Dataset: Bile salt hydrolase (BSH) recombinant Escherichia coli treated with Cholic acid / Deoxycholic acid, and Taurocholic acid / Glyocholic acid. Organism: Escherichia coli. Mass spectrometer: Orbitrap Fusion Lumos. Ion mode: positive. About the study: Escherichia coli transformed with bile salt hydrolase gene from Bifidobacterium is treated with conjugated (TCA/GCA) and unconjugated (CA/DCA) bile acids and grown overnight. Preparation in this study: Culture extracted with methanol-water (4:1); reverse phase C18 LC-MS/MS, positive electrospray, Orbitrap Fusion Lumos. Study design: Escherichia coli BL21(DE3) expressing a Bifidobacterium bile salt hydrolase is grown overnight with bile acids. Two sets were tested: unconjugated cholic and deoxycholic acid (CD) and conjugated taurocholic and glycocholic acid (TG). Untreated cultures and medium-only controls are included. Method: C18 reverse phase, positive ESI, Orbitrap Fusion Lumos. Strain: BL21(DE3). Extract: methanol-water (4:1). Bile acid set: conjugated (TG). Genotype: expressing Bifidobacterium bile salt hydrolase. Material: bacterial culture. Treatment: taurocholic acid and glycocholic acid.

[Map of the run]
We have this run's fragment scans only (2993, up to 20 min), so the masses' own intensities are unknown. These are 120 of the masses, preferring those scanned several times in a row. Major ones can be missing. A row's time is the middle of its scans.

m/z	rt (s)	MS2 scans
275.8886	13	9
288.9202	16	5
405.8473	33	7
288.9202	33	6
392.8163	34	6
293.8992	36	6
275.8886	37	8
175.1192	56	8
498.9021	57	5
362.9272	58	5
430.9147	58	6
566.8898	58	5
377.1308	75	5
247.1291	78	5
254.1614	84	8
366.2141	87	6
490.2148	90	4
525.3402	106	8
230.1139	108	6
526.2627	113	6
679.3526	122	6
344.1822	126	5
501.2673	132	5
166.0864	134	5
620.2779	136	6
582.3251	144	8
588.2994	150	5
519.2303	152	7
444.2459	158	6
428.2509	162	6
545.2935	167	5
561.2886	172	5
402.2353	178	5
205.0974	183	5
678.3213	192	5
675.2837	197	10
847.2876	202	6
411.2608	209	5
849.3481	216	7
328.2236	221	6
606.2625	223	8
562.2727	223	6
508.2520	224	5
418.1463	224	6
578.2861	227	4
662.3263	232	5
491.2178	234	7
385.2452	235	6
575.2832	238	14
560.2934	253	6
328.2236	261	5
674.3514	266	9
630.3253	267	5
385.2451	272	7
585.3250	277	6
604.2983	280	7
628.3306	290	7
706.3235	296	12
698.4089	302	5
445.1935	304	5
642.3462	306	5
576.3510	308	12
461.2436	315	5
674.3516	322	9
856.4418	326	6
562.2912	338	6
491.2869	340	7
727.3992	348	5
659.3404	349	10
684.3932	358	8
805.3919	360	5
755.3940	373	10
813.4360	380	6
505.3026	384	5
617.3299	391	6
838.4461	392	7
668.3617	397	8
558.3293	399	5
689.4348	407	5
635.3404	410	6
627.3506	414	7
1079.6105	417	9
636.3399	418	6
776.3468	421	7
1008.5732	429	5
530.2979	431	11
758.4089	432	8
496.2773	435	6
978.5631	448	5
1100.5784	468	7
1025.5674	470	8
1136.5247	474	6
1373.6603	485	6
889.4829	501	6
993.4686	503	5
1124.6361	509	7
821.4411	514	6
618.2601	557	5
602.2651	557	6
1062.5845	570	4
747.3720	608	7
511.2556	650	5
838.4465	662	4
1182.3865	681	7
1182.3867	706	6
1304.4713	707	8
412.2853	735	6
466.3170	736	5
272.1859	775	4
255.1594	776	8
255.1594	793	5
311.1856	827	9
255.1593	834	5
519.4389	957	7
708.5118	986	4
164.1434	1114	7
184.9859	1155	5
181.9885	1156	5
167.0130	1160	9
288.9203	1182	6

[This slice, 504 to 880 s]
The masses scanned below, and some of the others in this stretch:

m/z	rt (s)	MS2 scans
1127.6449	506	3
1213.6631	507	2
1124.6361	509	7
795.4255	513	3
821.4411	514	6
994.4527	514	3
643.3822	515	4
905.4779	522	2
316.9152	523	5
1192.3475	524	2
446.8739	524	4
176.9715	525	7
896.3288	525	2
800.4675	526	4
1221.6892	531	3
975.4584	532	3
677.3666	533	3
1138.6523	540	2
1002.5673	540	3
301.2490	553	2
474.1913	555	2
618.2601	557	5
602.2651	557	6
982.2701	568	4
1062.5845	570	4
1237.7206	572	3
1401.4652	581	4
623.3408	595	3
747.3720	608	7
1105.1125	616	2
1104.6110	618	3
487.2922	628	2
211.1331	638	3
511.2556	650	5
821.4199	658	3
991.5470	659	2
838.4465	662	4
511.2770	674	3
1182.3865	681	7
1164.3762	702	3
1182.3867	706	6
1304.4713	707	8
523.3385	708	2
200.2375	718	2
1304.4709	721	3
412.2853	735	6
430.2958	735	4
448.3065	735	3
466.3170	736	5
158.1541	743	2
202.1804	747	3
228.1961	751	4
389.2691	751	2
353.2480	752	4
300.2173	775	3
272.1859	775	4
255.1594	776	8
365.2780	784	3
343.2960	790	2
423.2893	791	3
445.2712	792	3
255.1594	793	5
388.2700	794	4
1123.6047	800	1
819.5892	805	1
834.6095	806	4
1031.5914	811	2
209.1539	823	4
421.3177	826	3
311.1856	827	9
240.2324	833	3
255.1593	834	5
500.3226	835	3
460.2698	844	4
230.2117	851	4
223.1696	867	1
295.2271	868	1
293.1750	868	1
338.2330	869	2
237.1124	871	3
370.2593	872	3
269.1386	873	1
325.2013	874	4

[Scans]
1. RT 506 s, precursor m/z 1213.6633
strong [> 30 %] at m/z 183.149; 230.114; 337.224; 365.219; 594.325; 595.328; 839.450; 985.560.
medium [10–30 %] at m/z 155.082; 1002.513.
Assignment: Best ion formula, uncertain: C61H89N12O14+. Confidence 0.63.
Fragment ions:
  m/z 155.082 C7H11N2O2+
  m/z 183.149 C10H19N2O+
  m/z 230.114 C9H16N3O4+
  m/z 337.224 C17H29N4O3+

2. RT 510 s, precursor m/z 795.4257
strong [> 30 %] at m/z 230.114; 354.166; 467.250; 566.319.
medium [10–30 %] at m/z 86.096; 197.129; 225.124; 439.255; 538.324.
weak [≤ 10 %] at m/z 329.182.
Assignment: Likely formula C36H58N8O12 ([M+H]+, ion C36H59N8O12+). Confidence 0.73.
Fragment ions:
  m/z 86.096 C5H12N+
  m/z 197.129 C10H17N2O2+
  m/z 225.124 C11H17N2O3+
  m/z 230.114 C9H16N3O4+
  m/z 329.182 C14H25N4O5+
  m/z 538.324 C26H44N5O7+
  m/z 566.319 C27H44N5O8+

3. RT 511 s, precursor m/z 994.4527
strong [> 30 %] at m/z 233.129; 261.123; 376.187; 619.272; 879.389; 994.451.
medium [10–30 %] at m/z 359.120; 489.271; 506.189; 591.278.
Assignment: Likely formula C47H63N9O15 ([M+H]+, ion C47H64N9O15+). Confidence 0.79.
Fragment ions:
  m/z 233.129 C13H17N2O2+
  m/z 261.123 C14H17N2O3+
  m/z 591.278 C27H39N6O9+
  m/z 619.272 C28H39N6O10+
  m/z 994.451 C47H64N9O15+ precursor

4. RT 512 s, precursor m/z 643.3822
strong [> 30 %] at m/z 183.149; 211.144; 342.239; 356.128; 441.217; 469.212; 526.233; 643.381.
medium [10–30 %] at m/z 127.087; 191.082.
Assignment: [M+H]+ of C33H50N6O7; a weak lead is CCC(C)C(NC(=O)C1CCCN1C(=O)C(Cc1ccccc1)NC(=O)C1CCCN1C(=O)CN)C(=O)NC(CC(C)C)C(=O)O or something close to it. Confidence 0.51. Class: Polypeptides.
Ranked candidates for C33H50N6O7 [M+H]+:
  CCC(C)C(NC(=O)C1CCCN1C(=O)C(Cc1ccccc1)NC(=O)C1CCCN1C(=O)CN)C(=O)NC(CC(C)C)C(=O)O: 0.18
  CCC(C)C(NC(=O)C(NC(=O)C1CCCN1C(=O)C(Cc1ccccc1)NC(=O)C1CCCN1C(=O)CN)C(C)CC)C(=O)O: 0.10
  CC(C)CC(NC(=O)C(CC(C)C)NC(=O)C1CCCN1C(=O)C(Cc1ccccc1)NC(=O)C1CCCN1C(=O)CN)C(=O)O (in silico): 0.03
  something else: 0.69
Fragment ions:
  m/z 127.087 C6H11N2O+
  m/z 183.149 C10H19N2O+
  m/z 191.082 C10H11N2O2+
  m/z 211.144 C11H19N2O2+
  m/z 342.239 C17H32N3O4+
  m/z 643.381 C33H51N6O7+ precursor

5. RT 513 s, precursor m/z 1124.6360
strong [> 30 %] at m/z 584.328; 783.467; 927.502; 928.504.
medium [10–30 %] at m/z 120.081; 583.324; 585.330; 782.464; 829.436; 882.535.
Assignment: Low-mass fragments fit 120.081 C8H10N+. Often a marker: 120.081 (phenylalanine immonium); isomers are possible.

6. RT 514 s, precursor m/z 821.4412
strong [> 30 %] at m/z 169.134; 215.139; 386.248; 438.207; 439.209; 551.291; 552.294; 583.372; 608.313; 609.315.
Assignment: Likely formula C38H60N8O12 ([M+H]+, ion C38H61N8O12+). Confidence 0.70.
Ranked candidates for C38H60N8O12 [M+H]+:
  CC(C)CC(NC(=O)C(NC(=O)C1CCCN1C(=O)C(CCC(=O)O)NC(=O)C1CCC(=O)N1)C(C)C)C(=O)NCC(=O)N1CCCC1C(=O)NC(C(=O)O)C(C)C (in silico): 0.13
  something else: 0.87
Fragment ions:
  m/z 169.134 C9H17N2O+
  m/z 215.139 C10H19N2O3+
  m/z 386.248 C27H32NO+
  m/z 608.313 C25H46N5O12+

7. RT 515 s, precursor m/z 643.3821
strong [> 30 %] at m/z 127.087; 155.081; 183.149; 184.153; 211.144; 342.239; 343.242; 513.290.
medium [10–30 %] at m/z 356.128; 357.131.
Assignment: [M+H]+ of C33H50N6O7; a weak lead is CCC(C)C(NC(=O)C1CCCN1C(=O)C(Cc1ccccc1)NC(=O)C1CCCN1C(=O)CN)C(=O)NC(CC(C)C)C(=O)O or something close to it. Confidence 0.51. Class: Polypeptides.
Ranked candidates for C33H50N6O7 [M+H]+:
  CCC(C)C(NC(=O)C1CCCN1C(=O)C(Cc1ccccc1)NC(=O)C1CCCN1C(=O)CN)C(=O)NC(CC(C)C)C(=O)O: 0.15
  CCC(C)C(NC(=O)C(NC(=O)C1CCCN1C(=O)C(Cc1ccccc1)NC(=O)C1CCCN1C(=O)CN)C(C)CC)C(=O)O: 0.08
  CC(C)CC(NC(=O)C(CC(C)C)NC(=O)C1CCCN1C(=O)C(Cc1ccccc1)NC(=O)C1CCCN1C(=O)CN)C(=O)O (in silico): 0.03
  something else: 0.74
Fragment ions:
  m/z 127.087 C6H11N2O+
  m/z 155.081 C7H11N2O2+
  m/z 183.149 C10H19N2O+
  m/z 211.144 C11H19N2O2+
  m/z 342.239 C17H32N3O4+
  m/z 343.242 C26H31+
  m/z 357.131 C16H17N6O4+

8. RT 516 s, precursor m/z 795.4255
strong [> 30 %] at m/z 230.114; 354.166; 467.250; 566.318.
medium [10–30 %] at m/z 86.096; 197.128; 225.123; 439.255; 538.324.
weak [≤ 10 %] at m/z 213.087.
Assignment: Likely formula C36H58N8O12 ([M+H]+, ion C36H59N8O12+). Confidence 0.75.
Ranked candidates for C36H58N8O12 [M+H]+:
  CCC(C)C(NC(=O)C(CCC(=O)O)NC(=O)C(CC(C)C)NC(=O)C1CCC(=O)N1)C(=O)NC(C(=O)N1CCCC1C(=O)NC(CC(N)=O)C(=O)O)C(C)C (in silico): 0.08
  CCC(C)C(NC(=O)C1CCC(=O)N1)C(=O)NC(CCC(=O)O)C(=O)NC(C(=O)NC(C(=O)N1CCCC1C(=O)NC(CC(N)=O)C(=O)O)C(C)C)C(C)CC (in silico): 0.03
  something else: 0.89
Fragment ions:
  m/z 86.096 C5H12N+
  m/z 197.128 C10H17N2O2+
  m/z 213.087 C9H13N2O4+
  m/z 225.123 C11H17N2O3+
  m/z 230.114 C9H16N3O4+
  m/z 538.324 C26H44N5O7+

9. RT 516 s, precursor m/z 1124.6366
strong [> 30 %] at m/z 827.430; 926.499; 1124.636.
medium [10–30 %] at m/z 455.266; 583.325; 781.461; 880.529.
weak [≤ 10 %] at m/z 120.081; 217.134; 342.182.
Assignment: Low-mass fragments fit 120.081 C8H10N+. Often a marker: 120.081 (phenylalanine immonium); isomers are possible.

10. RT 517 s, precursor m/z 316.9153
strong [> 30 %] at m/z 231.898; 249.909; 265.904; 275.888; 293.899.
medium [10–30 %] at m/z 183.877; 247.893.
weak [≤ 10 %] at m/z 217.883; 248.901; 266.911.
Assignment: Likely inorganic or metal-containing ion. Confidence 0.80.

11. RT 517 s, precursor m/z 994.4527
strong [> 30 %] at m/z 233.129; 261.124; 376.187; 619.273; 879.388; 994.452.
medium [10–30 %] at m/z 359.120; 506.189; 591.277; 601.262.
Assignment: Likely formula C47H63N9O15 ([M+H]+, ion C47H64N9O15+). Confidence 0.78.
Fragment ions:
  m/z 233.129 C13H17N2O2+
  m/z 261.124 C14H17N2O3+
  m/z 619.273 C28H39N6O10+
  m/z 994.452 C47H64N9O15+ precursor

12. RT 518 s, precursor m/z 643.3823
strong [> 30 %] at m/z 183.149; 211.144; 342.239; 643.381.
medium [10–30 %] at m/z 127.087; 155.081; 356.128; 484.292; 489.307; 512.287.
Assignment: [M+H]+ of C33H50N6O7; a weak lead is CCC(C)C(NC(=O)C1CCCN1C(=O)C(Cc1ccccc1)NC(=O)C1CCCN1C(=O)CN)C(=O)NC(CC(C)C)C(=O)O or something close to it. Confidence 0.51. Class: Polypeptides.
Ranked candidates for C33H50N6O7 [M+H]+:
  CCC(C)C(NC(=O)C1CCCN1C(=O)C(Cc1ccccc1)NC(=O)C1CCCN1C(=O)CN)C(=O)NC(CC(C)C)C(=O)O: 0.18
  CCC(C)C(NC(=O)C(NC(=O)C1CCCN1C(=O)C(Cc1ccccc1)NC(=O)C1CCCN1C(=O)CN)C(C)CC)C(=O)O: 0.10
  CC(C)CC(NC(=O)C(CC(C)C)NC(=O)C1CCCN1C(=O)C(Cc1ccccc1)NC(=O)C1CCCN1C(=O)CN)C(=O)O (in silico): 0.03
  something else: 0.69
Fragment ions:
  m/z 127.087 C6H11N2O+
  m/z 155.081 C7H11N2O2+
  m/z 183.149 C10H19N2O+
  m/z 211.144 C11H19N2O2+
  m/z 342.239 C17H32N3O4+
  m/z 484.292 C26H38N5O4+ loss of C7H13NO3
  m/z 489.307 C26H41N4O5+ loss of C7H10N2O2
  m/z 512.287 C27H38N5O5+ loss of C6H13NO2
  m/z 643.381 C33H51N6O7+ precursor

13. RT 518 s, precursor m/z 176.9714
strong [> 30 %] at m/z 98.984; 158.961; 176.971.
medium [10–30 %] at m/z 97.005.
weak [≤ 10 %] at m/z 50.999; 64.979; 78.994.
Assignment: Tentatively Medronic acid, O=P(O)(O)CP(=O)(O)O (CH6O6P2, [M+H]+). Confidence 0.65. Class: Organic phosphonic acids and derivatives.
Ranked candidates for CH6O6P2 [M+H]+:
  Medronic acid, O=P(O)(O)CP(=O)(O)O: 0.65
  something else: 0.35
Fragment ions:
  m/z 97.005 CH6O3P+ loss of HPO3
  m/z 158.961 CH5O5P2+ loss of H2O
  m/z 176.971 CH7O6P2+ precursor

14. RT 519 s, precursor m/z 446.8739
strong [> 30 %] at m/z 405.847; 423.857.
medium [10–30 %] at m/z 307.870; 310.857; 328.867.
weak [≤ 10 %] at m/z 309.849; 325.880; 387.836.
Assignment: Likely inorganic or metal-containing ion. Confidence 0.80.

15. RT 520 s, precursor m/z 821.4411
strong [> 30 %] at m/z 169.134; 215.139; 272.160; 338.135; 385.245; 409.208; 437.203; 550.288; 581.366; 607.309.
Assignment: Likely formula C38H60N8O12 ([M+H]+, ion C38H61N8O12+). Confidence 0.88. Class: Polypeptides.
Ranked candidates for C38H60N8O12 [M+H]+:
  CC(C)CC(NC(=O)C(NC(=O)C1CCCN1C(=O)C(CCC(=O)O)NC(=O)C1CCC(=O)N1)C(C)C)C(=O)NCC(=O)N1CCCC1C(=O)NC(C(=O)O)C(C)C (in silico): 0.17
  something else: 0.83
Fragment ions:
  m/z 169.134 C9H17N2O+
  m/z 215.139 C10H19N2O3+
  m/z 272.160 C12H22N3O4+
  m/z 338.135 C15H20N3O6+
  m/z 550.288 C26H40N5O8+
  m/z 581.366 C28H49N6O7+
  m/z 607.309 C28H43N6O9+

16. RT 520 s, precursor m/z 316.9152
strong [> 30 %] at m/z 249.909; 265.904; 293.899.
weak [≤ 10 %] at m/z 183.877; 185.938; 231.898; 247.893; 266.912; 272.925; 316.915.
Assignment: Likely inorganic or metal-containing ion. Confidence 0.80.

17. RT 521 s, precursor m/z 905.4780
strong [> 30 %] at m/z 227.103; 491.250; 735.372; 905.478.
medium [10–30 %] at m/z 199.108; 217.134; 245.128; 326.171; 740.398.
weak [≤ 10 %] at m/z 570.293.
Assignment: [M+H]+ of C46H64N8O11; a weak lead is CC(NC(=O)C(N)C(C)C)C(=O)N1CCCC1C(=O)NC(Cc1ccccc1)C(=O)N1CCCC1C(=O)NC(CCC(=O)O)C(=O)NC(C(=O)NC(Cc1ccccc1)C(=O)O)C(C)C or something close to it. Confidence 0.52. Class: Carboxylic acids and derivatives.
Ranked candidates for C46H64N8O11 [M+H]+:
  CC(NC(=O)C(N)C(C)C)C(=O)N1CCCC1C(=O)NC(Cc1ccccc1)C(=O)N1CCCC1C(=O)NC(CCC(=O)O)C(=O)NC(C(=O)NC(Cc1ccccc1)C(=O)O)C(C)C: 0.38
  something else: 0.62
Fragment ions:
  m/z 199.108 C9H15N2O3+
  m/z 217.134 C13H17N2O+
  m/z 227.103 C10H15N2O4+
  m/z 245.128 C14H17N2O2+
  m/z 326.171 C15H24N3O5+
  m/z 905.478 C46H65N8O11+ precursor

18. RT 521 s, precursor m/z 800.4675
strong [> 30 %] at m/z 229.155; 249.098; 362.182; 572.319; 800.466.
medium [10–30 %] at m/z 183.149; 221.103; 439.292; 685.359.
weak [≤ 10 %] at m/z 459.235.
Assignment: Likely formula C39H61N9O9 ([M+H]+, ion C39H62N9O9+). Confidence 0.80.
Fragment ions:
  m/z 183.149 C10H19N2O+
  m/z 221.103 C10H13N4O2+
  m/z 229.155 C11H21N2O3+
  m/z 249.098 C11H13N4O3+
  m/z 362.182 C17H24N5O4+
  m/z 459.235 C22H31N6O5+
  m/z 572.319 C28H42N7O6+
  m/z 685.359 C37H47N7O6+•
  m/z 800.466 C39H62N9O9+ precursor

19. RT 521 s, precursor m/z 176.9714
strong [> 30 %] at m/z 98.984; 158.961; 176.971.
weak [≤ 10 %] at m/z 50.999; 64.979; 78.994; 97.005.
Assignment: Tentatively Medronic acid, O=P(O)(O)CP(=O)(O)O (CH6O6P2, [M+H]+). Confidence 0.65. Class: Organic phosphonic acids and derivatives.
Ranked candidates for CH6O6P2 [M+H]+:
  Medronic acid, O=P(O)(O)CP(=O)(O)O: 0.65
  something else: 0.35
Fragment ions:
  m/z 97.005 CH6O3P+ loss of HPO3
  m/z 158.961 CH5O5P2+ loss of H2O
  m/z 176.971 CH7O6P2+ precursor

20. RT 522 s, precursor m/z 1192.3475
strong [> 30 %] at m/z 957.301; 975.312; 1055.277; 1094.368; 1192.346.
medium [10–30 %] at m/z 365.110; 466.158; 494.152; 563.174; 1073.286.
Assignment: Neutral losses: H3PO4 to 1094.368.

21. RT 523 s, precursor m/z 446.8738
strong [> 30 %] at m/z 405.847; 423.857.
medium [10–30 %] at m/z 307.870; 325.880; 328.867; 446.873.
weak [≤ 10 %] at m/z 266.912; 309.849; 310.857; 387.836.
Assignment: Likely inorganic or metal-containing ion. Confidence 0.80.

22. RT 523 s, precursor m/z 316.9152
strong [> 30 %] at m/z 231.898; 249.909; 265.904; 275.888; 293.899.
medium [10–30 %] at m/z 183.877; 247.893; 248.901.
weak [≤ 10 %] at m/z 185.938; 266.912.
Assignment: Likely inorganic or metal-containing ion. Confidence 0.80.

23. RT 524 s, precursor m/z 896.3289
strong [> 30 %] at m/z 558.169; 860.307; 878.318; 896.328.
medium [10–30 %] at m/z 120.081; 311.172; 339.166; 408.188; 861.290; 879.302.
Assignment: Neutral losses: NH3 to 879.302, H2O to 878.318, H2O + NH3 to 861.290, 2 H2O to 860.307. Low-mass fragments fit 120.081 C8H10N+. Often a marker: 120.081 (phenylalanine immonium); isomers are possible.

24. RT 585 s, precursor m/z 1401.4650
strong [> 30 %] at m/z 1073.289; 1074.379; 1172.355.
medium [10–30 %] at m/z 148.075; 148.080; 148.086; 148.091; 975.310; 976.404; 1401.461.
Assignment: Not annotated.

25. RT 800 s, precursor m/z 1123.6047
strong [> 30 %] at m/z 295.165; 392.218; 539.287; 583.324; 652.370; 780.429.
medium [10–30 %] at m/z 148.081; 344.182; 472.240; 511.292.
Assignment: No confident match or formula.

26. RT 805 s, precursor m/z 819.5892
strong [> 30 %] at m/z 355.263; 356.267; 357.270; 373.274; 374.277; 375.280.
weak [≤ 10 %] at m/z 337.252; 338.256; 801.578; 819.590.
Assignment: Best ion formula, uncertain: C48H81O10+. The selected precursor is its M+2 isotope peak.

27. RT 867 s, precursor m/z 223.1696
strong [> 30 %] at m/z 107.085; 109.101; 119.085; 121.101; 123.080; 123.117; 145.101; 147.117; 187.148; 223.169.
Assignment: Likely formula C14H22O2 ([M+H]+, ion C14H23O2+). Confidence 0.79.
Fragment ions:
  m/z 107.085 C8H11+ loss of C6H12O2
  m/z 109.101 C8H13+ loss of C6H10O2
  m/z 119.085 C9H11+ loss of C5H12O2
  m/z 121.101 C9H13+ loss of C5H10O2
  m/z 123.080 C8H11O+ loss of C6H12O
  m/z 123.117 C9H15+ loss of C5H8O2
  m/z 145.101 C11H13+
  m/z 147.117 C11H15+ loss of C3H8O2
  m/z 187.148 C14H19+ loss of 2 H2O
  m/z 223.169 C14H23O2+ precursor

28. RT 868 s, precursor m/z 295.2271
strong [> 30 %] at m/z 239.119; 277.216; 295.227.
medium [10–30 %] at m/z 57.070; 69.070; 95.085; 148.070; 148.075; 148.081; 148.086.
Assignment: Best ion formula, uncertain: C18H31O3+.

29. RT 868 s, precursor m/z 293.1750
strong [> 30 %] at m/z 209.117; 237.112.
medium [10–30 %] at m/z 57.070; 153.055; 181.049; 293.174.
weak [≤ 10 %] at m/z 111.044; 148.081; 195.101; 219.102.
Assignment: The ion is C17H25O4+. Confidence 0.99.
Fragment ions:
  m/z 57.070 C4H9+
  m/z 111.044 C6H7O2+ loss of C11H18O2
  m/z 153.055 C8H9O3+ loss of C9H16O
  m/z 181.049 C9H9O4+ loss of C8H16
  m/z 195.101 C11H15O3+ loss of C6H10O
  m/z 209.117 C12H17O3+ loss of C5H8O
  m/z 219.102 C13H15O3+ loss of C4H10O
  m/z 237.112 C13H17O4+ loss of C4H8
  m/z 293.174 C17H25O4+ precursor

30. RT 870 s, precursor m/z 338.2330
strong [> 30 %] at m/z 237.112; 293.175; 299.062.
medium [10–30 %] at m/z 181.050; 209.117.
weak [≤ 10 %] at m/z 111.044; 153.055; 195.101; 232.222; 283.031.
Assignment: Best ion formula, uncertain: C19H32NO4+. Confidence 0.80.
Fragment ions:
  m/z 111.044 C6H7O2+
  m/z 153.055 C8H9O3+ loss of C11H23NO
  m/z 181.050 C9H9O4+ loss of C10H23N
  m/z 195.101 C11H15O3+ loss of C8H17NO
  m/z 209.117 C12H17O3+ loss of C7H15NO
  m/z 237.112 C13H17O4+ loss of C6H15N
  m/z 293.175 C17H25O4+ loss of C2H7N

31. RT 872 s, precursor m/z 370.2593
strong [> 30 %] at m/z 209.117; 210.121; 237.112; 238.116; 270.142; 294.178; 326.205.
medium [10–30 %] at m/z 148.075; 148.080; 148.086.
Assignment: Best ion formula, uncertain: C20H36NO5+. This spectrum alone may not be enough to confirm it. Much of the strong signal is not assigned to this ion.

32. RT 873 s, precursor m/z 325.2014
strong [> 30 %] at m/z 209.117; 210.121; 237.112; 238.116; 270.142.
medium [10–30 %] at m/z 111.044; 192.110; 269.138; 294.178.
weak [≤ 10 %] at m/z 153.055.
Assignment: Best ion formula, uncertain: C18H29O5+. A better scan would help confirm this. Much of the strong signal is not assigned to this ion.

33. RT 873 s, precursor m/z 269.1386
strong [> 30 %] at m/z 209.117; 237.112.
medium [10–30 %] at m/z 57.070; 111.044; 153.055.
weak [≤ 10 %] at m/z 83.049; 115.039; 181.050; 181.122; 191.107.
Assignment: The ion is C14H21O5+. Confidence 1.00.
Fragment ions:
  m/z 57.070 C4H9+
  m/z 83.049 C5H7O+ loss of C9H14O4
  m/z 111.044 C6H7O2+ loss of C8H14O3
  m/z 115.039 C5H7O3+ loss of C9H14O2
  m/z 153.055 C8H9O3+ loss of C6H12O2
  m/z 181.050 C9H9O4+ loss of C5H12O
  m/z 181.122 C11H17O2+ loss of C3H4O3
  m/z 191.107 C12H15O2+ loss of C2H6O3
  m/z 209.117 C12H17O3+ loss of C2H4O2
  m/z 237.112 C13H17O4+ loss of CH4O

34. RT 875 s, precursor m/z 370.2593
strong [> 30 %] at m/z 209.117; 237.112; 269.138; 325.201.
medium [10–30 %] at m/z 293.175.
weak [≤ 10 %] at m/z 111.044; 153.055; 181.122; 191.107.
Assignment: Best ion formula, uncertain: C20H36NO5+. Confidence 0.58.
Fragment ions:
  m/z 111.044 C6H7O2+
  m/z 153.055 C8H9O3+
  m/z 181.122 C11H17O2+ loss of C9H19NO3
  m/z 191.107 C12H15O2+
  m/z 209.117 C12H17O3+ loss of C8H19NO2
  m/z 269.138 C14H21O5+ loss of C6H15N
  m/z 293.175 C17H25O4+
  m/z 325.201 C18H29O5+ loss of C2H7N

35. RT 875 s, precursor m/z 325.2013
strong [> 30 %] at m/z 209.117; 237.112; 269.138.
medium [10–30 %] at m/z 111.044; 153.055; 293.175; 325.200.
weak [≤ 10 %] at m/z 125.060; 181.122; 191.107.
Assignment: Likely formula C18H28O5 ([M+H]+, ion C18H29O5+). Confidence 0.83.
Fragment ions:
  m/z 111.044 C6H7O2+
  m/z 125.060 C7H9O2+
  m/z 153.055 C8H9O3+ loss of C10H20O2
  m/z 181.122 C11H17O2+ loss of C7H12O3
  m/z 191.107 C12H15O2+ loss of C6H14O3
  m/z 209.117 C12H17O3+ loss of C6H12O2
  m/z 237.112 C13H17O4+ loss of C5H12O
  m/z 269.138 C14H21O5+ loss of C4H8
  m/z 293.175 C17H25O4+ loss of CH4O
  m/z 325.200 C18H29O5+ precursor

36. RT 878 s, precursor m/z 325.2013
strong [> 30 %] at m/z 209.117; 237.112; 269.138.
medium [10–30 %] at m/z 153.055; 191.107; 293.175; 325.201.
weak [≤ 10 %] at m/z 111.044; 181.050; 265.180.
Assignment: Likely formula C18H28O5 ([M+H]+, ion C18H29O5+). Confidence 0.82.
Fragment ions:
  m/z 111.044 C6H7O2+
  m/z 153.055 C8H9O3+ loss of C10H20O2
  m/z 181.050 C9H9O4+ loss of C9H20O
  m/z 191.107 C12H15O2+ loss of C6H14O3
  m/z 209.117 C12H17O3+ loss of C6H12O2
  m/z 237.112 C13H17O4+ loss of C5H12O
  m/z 265.180 C16H25O3+ loss of C2H4O2
  m/z 269.138 C14H21O5+ loss of C4H8
  m/z 293.175 C17H25O4+ loss of CH4O
  m/z 325.201 C18H29O5+ precursor

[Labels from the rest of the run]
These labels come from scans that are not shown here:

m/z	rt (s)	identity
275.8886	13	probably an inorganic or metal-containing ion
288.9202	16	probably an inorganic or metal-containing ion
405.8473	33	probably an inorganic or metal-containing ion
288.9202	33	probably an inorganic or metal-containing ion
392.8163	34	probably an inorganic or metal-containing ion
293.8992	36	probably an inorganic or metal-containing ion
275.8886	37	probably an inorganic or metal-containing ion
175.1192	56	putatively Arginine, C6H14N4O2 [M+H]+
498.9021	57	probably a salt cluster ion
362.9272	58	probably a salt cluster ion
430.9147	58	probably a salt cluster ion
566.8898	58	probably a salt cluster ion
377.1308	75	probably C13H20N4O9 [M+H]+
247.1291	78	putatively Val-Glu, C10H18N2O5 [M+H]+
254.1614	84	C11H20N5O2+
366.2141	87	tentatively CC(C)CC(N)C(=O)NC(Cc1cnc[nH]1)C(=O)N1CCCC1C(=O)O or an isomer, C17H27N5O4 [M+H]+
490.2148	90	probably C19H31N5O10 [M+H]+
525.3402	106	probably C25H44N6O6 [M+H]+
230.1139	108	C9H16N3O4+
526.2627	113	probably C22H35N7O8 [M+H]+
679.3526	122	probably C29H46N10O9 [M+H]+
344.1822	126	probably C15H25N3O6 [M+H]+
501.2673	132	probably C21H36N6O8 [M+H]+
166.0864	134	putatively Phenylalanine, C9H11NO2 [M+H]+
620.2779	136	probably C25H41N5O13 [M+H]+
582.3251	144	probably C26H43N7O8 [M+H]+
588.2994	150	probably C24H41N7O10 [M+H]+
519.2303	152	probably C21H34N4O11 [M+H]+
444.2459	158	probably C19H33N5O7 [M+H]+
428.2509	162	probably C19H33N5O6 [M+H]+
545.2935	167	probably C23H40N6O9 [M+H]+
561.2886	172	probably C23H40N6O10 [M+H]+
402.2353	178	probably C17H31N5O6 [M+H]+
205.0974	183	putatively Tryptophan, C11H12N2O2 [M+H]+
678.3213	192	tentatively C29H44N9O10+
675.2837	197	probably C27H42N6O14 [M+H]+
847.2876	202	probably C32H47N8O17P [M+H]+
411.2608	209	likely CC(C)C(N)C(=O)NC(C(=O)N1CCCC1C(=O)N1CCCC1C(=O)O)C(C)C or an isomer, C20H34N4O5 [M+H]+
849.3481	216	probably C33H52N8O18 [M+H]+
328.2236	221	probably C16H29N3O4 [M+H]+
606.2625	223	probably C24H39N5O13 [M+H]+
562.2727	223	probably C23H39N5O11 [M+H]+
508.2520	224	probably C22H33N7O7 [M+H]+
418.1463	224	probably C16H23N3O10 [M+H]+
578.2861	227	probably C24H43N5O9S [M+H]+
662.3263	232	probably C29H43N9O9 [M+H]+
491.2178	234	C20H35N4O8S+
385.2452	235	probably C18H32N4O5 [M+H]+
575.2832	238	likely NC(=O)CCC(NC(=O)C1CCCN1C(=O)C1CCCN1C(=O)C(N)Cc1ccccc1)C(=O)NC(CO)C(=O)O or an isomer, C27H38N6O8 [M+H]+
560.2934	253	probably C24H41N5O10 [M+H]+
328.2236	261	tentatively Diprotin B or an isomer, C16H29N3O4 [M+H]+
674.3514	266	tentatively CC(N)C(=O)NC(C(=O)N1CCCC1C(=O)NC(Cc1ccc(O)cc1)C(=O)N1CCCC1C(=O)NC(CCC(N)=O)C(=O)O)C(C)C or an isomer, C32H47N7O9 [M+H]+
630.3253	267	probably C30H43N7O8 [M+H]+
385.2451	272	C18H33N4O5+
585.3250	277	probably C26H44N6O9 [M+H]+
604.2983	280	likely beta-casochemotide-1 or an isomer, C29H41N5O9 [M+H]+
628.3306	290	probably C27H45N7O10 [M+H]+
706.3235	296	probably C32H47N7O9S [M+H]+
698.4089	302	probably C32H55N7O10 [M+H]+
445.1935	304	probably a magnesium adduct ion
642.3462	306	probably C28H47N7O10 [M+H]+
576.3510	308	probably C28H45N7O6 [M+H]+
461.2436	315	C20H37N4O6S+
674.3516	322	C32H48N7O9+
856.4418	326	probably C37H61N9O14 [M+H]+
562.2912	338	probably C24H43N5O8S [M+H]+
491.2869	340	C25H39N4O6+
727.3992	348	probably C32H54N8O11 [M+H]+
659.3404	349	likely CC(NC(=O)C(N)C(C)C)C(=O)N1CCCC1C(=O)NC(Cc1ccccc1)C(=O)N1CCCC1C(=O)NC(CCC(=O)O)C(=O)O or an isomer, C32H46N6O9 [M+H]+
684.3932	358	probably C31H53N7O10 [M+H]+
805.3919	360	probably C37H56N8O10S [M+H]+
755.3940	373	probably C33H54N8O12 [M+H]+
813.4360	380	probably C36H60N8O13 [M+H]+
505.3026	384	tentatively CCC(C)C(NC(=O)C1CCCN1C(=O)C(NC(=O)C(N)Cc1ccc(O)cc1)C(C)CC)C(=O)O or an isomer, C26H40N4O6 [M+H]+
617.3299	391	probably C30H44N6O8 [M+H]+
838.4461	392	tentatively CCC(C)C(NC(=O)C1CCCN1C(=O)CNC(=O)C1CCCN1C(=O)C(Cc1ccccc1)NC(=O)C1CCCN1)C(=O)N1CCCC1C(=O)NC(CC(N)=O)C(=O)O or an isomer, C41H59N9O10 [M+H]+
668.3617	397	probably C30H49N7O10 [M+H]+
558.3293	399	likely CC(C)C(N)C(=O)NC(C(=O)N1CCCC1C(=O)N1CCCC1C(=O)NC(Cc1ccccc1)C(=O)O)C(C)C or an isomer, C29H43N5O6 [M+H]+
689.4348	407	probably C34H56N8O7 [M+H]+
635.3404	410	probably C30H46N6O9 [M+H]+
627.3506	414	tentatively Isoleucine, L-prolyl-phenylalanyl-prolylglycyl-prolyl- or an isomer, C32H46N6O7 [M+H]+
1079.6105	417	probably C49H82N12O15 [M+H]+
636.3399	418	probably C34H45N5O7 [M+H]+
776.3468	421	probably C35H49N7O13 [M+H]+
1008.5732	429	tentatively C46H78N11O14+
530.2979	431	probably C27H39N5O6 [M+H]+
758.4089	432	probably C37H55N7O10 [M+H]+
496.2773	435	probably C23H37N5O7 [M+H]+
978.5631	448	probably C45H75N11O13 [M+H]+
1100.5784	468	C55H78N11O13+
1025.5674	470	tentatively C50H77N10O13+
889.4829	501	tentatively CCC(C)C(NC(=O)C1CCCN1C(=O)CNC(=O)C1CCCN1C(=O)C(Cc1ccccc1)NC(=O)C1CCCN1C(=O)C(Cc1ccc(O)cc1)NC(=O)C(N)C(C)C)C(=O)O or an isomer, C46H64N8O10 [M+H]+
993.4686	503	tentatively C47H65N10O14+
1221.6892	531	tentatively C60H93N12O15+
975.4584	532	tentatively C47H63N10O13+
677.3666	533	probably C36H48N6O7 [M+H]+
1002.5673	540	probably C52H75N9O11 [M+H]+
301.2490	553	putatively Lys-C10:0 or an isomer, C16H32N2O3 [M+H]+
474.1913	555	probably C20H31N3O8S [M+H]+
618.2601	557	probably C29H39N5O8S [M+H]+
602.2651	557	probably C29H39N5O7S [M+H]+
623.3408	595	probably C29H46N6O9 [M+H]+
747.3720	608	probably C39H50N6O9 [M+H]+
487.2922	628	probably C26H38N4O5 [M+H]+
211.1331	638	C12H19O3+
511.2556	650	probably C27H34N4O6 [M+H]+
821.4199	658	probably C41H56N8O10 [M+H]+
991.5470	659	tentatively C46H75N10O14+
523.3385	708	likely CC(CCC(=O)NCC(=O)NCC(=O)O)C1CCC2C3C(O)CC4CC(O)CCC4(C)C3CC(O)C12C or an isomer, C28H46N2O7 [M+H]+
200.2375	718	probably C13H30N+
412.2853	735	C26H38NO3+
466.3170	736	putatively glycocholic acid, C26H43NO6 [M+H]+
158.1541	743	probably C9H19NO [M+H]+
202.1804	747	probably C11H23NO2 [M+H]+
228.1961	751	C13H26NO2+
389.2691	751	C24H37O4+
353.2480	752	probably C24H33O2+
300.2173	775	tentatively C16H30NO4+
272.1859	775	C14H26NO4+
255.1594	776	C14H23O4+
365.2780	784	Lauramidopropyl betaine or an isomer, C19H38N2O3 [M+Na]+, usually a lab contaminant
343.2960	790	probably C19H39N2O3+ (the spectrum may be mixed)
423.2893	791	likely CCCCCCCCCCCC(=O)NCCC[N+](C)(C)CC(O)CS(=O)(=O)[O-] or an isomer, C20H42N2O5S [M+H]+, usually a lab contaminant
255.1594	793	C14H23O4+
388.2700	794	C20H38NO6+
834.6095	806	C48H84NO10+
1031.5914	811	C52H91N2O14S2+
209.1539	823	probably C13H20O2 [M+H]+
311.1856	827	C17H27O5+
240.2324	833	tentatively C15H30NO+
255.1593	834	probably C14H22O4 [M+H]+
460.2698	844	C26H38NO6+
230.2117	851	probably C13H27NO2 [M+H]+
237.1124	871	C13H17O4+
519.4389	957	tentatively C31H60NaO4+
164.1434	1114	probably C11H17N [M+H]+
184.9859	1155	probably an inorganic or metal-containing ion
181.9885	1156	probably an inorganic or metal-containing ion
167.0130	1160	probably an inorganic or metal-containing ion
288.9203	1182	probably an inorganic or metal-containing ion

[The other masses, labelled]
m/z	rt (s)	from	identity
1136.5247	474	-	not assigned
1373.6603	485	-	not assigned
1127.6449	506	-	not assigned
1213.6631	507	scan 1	tentatively C61H89N12O14+
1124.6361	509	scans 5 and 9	not assigned
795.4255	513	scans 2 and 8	probably C36H58N8O12 [M+H]+
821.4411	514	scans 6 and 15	probably C38H60N8O12 [M+H]+
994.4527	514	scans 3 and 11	probably C47H63N9O15 [M+H]+
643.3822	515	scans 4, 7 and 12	tentatively CCC(C)C(NC(=O)C1CCCN1C(=O)C(Cc1ccccc1)NC(=O)C1CCCN1C(=O)CN)C(=O)NC(CC(C)C)C(=O)O or an isomer, C33H50N6O7 [M+H]+
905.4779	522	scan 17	tentatively CC(NC(=O)C(N)C(C)C)C(=O)N1CCCC1C(=O)NC(Cc1ccccc1)C(=O)N1CCCC1C(=O)NC(CCC(=O)O)C(=O)NC(C(=O)NC(Cc1ccccc1)C(=O)O)C(C)C or an isomer, C46H64N8O11 [M+H]+
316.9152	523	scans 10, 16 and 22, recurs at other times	probably an inorganic or metal-containing ion (perhaps background, or a peak's tail)
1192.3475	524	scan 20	not assigned
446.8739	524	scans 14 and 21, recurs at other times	probably an inorganic or metal-containing ion (perhaps background, or a peak's tail)
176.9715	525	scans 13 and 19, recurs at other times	tentatively Medronic acid, CH6O6P2 [M+H]+ (perhaps background, or a peak's tail)
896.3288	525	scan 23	not assigned
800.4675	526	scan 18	probably C39H61N9O9 [M+H]+
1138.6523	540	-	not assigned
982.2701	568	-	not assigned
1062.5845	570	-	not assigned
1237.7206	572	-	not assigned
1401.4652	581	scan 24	not assigned
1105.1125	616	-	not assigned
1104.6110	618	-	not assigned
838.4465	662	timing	probably [M+NH4]+ of the molecule that gives 821.4199 (C41H56N8O10)
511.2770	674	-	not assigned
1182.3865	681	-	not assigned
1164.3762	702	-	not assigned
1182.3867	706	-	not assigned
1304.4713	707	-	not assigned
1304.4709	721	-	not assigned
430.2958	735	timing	probably [M+H-2H2O]+ of the molecule that gives 466.3170 (putatively glycocholic acid)
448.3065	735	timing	probably [M+H-H2O]+ of the molecule that gives 466.3170 (putatively glycocholic acid)
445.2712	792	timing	probably [M+Na]+ of the molecule that gives 423.2893 (C20H42N2O5S), usually a lab contaminant
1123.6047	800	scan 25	not assigned
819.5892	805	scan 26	perhaps an isotope peak of C48H81O10+
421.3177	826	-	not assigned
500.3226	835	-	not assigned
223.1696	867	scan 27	probably C14H22O2 [M+H]+
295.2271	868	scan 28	tentatively C18H31O3+
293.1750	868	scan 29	C17H25O4+
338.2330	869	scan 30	tentatively C19H32NO4+
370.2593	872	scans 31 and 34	tentatively C20H36NO5+ (the spectrum may be mixed)
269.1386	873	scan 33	C14H21O5+
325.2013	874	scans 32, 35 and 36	probably C18H28O5 [M+H]+
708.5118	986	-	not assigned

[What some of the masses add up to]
- At 658 s, 2 masses probably come from one molecule, C41H56N8O10: 821.4199 [M+H]+ and 838.4465 [M+NH4]+.
- At 736 s, 3 masses probably come from one molecule, putatively glycocholic acid (C26H43NO6): 466.3170 [M+H]+, 448.3065 [M+H-H2O]+ and 430.2958 [M+H-2H2O]+.
- At 791 s, 2 masses probably come from one molecule, likely CCCCCCCCCCCC(=O)NCCC[N+](C)(C)CC(O)CS(=O)(=O)[O-] or an isomer (C20H42N2O5S), usually a lab contaminant: 423.2893 [M+H]+ and 445.2712 [M+Na]+.